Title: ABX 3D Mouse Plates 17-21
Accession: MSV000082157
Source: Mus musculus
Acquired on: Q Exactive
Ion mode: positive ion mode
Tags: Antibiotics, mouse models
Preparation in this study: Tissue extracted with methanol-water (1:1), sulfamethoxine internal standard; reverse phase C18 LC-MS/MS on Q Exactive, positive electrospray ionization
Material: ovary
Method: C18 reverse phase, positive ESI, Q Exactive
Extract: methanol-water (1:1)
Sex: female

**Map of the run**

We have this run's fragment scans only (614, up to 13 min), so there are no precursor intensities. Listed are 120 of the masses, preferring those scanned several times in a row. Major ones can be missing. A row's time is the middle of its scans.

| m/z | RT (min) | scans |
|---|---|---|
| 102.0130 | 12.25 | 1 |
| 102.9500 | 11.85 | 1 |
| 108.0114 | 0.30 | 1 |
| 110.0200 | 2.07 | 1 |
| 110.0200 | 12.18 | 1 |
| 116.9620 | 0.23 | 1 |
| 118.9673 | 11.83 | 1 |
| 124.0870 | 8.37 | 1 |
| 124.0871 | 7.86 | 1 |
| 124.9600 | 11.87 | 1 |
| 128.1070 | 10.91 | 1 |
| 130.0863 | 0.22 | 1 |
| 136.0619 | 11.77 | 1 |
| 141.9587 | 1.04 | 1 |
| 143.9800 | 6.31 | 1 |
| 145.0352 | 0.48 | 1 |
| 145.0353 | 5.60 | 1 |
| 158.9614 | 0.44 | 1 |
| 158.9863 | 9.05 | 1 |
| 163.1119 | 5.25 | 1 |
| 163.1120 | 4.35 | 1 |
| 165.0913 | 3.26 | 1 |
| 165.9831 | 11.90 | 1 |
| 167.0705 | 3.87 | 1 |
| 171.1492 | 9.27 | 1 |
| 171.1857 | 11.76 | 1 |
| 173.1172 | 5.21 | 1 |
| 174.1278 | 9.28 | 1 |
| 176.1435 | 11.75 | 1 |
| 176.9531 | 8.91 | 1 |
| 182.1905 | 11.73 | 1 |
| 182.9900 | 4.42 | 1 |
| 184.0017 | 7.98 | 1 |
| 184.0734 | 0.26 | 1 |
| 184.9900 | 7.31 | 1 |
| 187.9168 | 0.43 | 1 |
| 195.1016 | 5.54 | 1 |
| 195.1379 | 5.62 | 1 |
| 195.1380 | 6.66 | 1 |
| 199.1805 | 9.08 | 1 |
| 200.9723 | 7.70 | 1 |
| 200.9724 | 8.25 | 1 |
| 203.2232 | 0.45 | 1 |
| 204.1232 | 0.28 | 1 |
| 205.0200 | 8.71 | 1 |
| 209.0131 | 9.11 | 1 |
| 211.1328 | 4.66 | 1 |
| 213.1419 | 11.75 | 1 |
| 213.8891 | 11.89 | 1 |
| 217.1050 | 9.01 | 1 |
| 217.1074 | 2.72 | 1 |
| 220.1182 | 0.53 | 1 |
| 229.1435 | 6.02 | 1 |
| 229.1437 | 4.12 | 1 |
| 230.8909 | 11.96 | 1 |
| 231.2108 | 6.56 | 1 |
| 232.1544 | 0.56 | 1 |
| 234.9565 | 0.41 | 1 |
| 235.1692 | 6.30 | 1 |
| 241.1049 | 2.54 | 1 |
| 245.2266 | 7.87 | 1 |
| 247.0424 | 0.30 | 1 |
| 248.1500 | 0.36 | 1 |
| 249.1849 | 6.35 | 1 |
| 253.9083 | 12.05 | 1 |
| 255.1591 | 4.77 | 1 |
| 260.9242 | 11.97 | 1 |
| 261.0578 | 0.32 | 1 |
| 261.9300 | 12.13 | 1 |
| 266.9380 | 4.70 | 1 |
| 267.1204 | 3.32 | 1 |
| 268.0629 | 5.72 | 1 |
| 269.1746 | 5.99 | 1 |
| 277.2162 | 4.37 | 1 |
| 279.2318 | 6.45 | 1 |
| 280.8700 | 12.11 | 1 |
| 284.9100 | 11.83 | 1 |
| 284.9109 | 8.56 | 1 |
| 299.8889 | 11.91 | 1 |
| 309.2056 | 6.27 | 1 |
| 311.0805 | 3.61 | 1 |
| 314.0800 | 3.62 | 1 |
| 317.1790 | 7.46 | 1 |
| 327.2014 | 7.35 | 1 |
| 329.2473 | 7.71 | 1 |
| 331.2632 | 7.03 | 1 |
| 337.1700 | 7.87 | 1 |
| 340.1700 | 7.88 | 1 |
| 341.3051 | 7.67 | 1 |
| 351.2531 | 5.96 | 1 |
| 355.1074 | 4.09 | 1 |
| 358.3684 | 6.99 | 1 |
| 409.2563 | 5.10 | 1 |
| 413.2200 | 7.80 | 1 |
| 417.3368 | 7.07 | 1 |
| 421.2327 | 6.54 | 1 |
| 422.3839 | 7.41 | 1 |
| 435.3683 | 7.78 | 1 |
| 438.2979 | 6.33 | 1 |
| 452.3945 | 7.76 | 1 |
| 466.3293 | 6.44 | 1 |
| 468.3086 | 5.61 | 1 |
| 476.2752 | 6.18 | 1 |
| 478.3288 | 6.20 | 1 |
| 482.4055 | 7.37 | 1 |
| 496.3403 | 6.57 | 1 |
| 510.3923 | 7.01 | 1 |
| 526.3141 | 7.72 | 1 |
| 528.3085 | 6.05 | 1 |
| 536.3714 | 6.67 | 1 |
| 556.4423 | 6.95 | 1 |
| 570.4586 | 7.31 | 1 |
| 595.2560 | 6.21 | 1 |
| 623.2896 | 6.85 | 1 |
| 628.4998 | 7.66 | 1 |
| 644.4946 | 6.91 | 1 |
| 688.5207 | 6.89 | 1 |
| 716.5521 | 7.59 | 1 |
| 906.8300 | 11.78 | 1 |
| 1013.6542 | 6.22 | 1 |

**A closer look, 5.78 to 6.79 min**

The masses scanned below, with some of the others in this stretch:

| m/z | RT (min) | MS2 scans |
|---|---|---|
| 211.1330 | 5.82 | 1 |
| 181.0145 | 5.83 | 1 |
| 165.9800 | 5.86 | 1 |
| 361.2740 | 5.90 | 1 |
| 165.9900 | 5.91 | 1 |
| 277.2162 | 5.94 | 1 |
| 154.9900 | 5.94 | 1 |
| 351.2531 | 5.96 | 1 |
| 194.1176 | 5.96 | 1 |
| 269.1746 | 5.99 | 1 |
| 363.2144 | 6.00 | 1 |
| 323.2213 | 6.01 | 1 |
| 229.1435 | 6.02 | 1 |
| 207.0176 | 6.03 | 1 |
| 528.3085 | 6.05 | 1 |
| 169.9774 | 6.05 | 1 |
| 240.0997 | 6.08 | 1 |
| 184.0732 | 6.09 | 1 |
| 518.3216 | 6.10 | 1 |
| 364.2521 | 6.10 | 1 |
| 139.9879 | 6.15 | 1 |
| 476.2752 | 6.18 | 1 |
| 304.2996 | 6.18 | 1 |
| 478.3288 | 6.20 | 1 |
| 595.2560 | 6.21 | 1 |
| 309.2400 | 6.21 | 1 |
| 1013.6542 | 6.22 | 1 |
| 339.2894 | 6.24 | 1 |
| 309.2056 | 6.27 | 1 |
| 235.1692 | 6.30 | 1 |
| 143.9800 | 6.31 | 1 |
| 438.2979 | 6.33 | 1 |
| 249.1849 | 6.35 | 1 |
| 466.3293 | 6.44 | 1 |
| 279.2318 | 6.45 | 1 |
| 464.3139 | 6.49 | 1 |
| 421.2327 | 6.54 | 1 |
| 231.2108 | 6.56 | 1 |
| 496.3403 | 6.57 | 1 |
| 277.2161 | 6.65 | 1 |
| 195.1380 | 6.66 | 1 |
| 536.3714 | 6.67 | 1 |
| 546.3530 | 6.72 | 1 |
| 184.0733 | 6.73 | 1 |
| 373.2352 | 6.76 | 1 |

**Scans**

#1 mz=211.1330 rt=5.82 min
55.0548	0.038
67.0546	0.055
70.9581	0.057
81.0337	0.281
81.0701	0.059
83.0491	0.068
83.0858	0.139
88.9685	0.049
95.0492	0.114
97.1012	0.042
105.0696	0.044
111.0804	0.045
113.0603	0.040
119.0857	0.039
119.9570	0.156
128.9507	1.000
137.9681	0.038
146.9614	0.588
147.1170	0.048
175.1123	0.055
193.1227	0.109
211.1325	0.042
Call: C12H19O3+; most likely C12H18O3 as [M+H]+. No structure assigned. Some main peaks are unassigned, so the spectrum may be mixed.

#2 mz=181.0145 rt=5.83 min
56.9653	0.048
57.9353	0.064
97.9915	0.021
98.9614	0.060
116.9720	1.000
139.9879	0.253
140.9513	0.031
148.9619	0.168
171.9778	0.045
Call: Reads as inorganic or metal-containing ion. (p = 0.80)

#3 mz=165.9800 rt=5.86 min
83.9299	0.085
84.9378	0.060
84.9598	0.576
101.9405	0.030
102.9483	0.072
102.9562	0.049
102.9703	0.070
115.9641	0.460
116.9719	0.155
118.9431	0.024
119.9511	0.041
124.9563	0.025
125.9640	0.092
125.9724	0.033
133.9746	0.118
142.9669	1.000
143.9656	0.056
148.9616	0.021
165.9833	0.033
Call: Reads as inorganic or metal-containing ion. (p = 0.80)

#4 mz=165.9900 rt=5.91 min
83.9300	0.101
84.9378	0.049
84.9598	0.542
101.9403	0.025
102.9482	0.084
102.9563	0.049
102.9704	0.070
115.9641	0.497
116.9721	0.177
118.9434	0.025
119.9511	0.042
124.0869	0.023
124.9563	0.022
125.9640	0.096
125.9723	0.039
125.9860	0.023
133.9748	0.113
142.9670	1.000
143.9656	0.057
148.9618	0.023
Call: Reads as inorganic or metal-containing ion. (p = 0.80)

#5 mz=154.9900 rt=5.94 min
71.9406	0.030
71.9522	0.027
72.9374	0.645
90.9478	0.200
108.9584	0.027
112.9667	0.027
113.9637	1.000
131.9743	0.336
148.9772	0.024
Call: Reads as inorganic or metal-containing ion. (p = 0.80)

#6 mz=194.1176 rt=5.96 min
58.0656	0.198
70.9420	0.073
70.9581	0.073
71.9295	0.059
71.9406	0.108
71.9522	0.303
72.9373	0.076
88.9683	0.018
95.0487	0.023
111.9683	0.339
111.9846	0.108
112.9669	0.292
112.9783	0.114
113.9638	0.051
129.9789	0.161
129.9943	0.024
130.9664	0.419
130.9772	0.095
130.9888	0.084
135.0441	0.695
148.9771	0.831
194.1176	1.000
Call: Ion formula C11H16NO2+; adduct and structure open. Some main peaks are unassigned, so the spectrum may be mixed.

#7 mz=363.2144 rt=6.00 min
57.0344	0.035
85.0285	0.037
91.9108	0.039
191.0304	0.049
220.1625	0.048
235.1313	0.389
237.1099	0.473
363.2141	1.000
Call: Ion formula probably C19H32NaO5+. (p = 0.72).
Fragment ions:
  57.0344 C3H5O+
  85.0285 C4H5O2+
  235.1313 C12H20NaO3+ (C7H12O2 lost)
  237.1099 C11H18NaO4+ (C8H14O lost)
  363.2141 precursor

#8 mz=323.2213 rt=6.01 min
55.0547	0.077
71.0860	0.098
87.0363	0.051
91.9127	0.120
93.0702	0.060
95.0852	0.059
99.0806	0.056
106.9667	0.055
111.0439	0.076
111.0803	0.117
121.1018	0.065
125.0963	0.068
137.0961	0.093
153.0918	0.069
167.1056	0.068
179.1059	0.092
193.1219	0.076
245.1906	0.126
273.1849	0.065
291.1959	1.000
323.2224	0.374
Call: Tentatively the lipid FA 18:4;O2 methyl ester (C19H30O4, [M+H]+). (p = 0.57).
Fragment ions:
  55.0547 C4H7+
  71.0860 C5H11+
  93.0702 C7H9+
  95.0852 C7H11+
  99.0806 C6H11O+
  111.0439 C6H7O2+
  111.0803 C7H11O+
  121.1018 C9H13+
  125.0963 C8H13O+ (C11H18O3 lost)
  137.0961 C9H13O+ (C10H18O3 lost)
  153.0918 C9H13O2+ (C10H18O2 lost)
  179.1059 C11H15O2+ (C8H16O2 lost)
  193.1219 C12H17O2+ (C7H14O2 lost)
  245.1906 C17H25O+ (C2H6O3 lost)
  273.1849 C18H25O2+
  291.1959 C18H27O3+ (CH4O lost)
  323.2224 precursor

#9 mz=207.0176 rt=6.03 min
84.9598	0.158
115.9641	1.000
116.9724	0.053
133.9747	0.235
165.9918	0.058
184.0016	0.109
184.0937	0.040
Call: Reads as inorganic or metal-containing ion. (p = 0.80)

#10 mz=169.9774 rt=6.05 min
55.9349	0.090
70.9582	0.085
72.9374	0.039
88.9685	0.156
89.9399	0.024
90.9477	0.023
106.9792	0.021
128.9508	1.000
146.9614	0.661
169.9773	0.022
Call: Reads as inorganic or metal-containing ion. (p = 0.80)

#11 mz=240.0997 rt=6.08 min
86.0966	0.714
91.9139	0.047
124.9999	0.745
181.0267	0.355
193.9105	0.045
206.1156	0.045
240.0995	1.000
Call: [M]+ of C8H19NO5P; a weak lead is C[N+](C)(C)CCOP(=O)(O)OCCC=O or something close to it. (p = 0.50).
Fragment ions:
  86.0966 C5H12N+ (C3H7O5P lost)
  124.9999 C2H6O4P+ (C6H13NO lost)
  181.0267 C5H10O5P+ (C3H9N lost)
  240.0995 precursor

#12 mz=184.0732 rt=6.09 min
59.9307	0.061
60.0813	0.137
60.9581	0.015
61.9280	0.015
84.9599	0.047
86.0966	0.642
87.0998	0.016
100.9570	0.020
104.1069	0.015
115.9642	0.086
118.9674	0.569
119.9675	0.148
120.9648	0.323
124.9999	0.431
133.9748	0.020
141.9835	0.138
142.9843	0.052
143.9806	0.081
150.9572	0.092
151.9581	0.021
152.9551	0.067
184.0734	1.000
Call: [M]+ of C5H15NO4P: Phosphocholine, C[N+](C)(C)CCOP(=O)([O-])O.

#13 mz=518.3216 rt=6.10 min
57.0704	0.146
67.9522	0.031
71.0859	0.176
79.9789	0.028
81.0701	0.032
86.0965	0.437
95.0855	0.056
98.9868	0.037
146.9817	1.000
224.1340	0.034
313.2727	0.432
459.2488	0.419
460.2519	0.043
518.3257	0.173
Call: Likely the lipid LPC 16:0 (C24H50NO7P, [M+Na]+). (p = 0.71).
Fragment ions:
  57.0704 C4H9+
  71.0859 C5H11+
  86.0965 C5H12N+
  95.0855 C7H11+
  146.9817 C2H5NaO4P+
  459.2488 C21H41NaO7P+ (C3H9N lost)
  518.3257 precursor

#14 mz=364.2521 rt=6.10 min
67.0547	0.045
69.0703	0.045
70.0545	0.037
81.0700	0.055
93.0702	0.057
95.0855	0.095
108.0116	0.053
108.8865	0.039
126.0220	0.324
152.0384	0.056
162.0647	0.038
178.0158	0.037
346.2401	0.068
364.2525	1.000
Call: [M+H]+ of C18H37NO4S; a weak lead is Tau-C16:0, CCCCCCCCCCCCCCCC(=O)NCCS(=O)(=O)O or something close to it. (p = 0.57).
Fragment ions:
  67.0547 C5H7+
  69.0703 C5H9+
  81.0700 C6H9+
  93.0702 C7H9+
  95.0855 C7H11+
  108.0116 C2H6NO2S+
  126.0220 C2H8NO3S+
  152.0384 C4H10NO3S+
  346.2401 C18H36NO3S+ (H2O lost)
  364.2525 precursor

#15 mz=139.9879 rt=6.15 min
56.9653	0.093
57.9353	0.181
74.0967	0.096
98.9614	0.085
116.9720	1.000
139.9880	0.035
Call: Reads as inorganic or metal-containing ion. This scan alone may not settle the call. (p = 0.78)

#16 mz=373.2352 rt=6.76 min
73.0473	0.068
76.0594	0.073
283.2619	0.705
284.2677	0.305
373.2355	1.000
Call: Ion formula probably C21H34NaO4+. This scan alone may not settle the call. Some main peaks are unassigned, so the spectrum may be mixed.

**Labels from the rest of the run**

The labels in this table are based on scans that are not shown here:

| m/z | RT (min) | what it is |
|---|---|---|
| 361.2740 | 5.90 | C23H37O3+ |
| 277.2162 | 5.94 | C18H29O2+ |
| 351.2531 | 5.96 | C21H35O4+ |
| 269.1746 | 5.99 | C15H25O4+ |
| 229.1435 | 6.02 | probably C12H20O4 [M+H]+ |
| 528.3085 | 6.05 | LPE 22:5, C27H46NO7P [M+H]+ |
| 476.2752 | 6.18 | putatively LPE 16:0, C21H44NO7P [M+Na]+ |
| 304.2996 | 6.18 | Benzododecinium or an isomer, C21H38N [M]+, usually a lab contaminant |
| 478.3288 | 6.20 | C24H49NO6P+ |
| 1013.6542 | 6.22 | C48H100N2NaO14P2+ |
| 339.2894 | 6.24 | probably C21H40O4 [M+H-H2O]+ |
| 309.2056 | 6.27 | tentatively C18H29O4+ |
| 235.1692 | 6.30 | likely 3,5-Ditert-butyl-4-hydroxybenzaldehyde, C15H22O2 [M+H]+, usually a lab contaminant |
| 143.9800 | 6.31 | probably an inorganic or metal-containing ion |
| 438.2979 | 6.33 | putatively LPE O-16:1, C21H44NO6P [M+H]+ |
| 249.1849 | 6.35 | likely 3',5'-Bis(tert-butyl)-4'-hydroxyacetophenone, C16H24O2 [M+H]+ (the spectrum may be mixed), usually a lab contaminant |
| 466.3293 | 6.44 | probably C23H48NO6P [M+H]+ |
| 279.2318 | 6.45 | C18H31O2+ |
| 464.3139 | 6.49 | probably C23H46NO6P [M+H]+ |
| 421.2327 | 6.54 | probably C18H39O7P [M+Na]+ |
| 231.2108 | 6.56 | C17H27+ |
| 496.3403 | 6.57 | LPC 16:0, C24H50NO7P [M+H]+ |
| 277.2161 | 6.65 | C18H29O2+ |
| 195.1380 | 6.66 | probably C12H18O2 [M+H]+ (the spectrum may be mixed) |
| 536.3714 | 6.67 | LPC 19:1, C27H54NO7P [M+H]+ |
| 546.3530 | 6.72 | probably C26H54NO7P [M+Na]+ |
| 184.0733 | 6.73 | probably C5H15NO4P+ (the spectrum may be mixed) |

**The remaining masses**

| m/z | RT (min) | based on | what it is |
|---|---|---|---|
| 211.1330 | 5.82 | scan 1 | probably C12H18O3 [M+H]+ (the spectrum may be mixed) |
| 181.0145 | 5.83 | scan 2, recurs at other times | probably an inorganic or metal-containing ion (perhaps background, or a peak's tail) |
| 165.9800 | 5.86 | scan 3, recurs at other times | probably an inorganic or metal-containing ion (perhaps background, or a peak's tail) |
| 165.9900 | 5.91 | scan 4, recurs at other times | probably an inorganic or metal-containing ion (perhaps background, or a peak's tail) |
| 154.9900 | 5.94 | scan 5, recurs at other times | probably an inorganic or metal-containing ion (perhaps background, or a peak's tail) |
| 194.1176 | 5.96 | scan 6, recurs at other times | probably C11H16NO2+ (the spectrum may be mixed) (perhaps background, or a peak's tail) |
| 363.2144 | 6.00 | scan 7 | tentatively C19H32NaO5+ |
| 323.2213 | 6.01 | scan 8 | tentatively FA 18:4;O2 methyl ester, C19H30O4 [M+H]+ |
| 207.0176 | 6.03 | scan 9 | probably an inorganic or metal-containing ion |
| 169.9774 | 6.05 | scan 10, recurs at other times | probably an inorganic or metal-containing ion (perhaps background, or a peak's tail) |
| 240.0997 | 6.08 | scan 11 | tentatively C[N+](C)(C)CCOP(=O)(O)OCCC=O or an isomer, C8H19NO5P [M]+ |
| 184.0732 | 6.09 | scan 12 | likely Phosphocholine, C5H15NO4P [M]+ |
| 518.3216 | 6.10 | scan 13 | likely LPC 16:0, C24H50NO7P [M+Na]+ |
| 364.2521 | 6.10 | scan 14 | tentatively Tau-C16:0 or an isomer, C18H37NO4S [M+H]+ |
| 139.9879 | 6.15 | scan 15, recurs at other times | probably an inorganic or metal-containing ion (perhaps background, or a peak's tail) |
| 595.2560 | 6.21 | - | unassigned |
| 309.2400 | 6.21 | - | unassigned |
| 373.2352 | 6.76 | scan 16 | tentatively C21H34NaO4+ (the spectrum may be mixed) |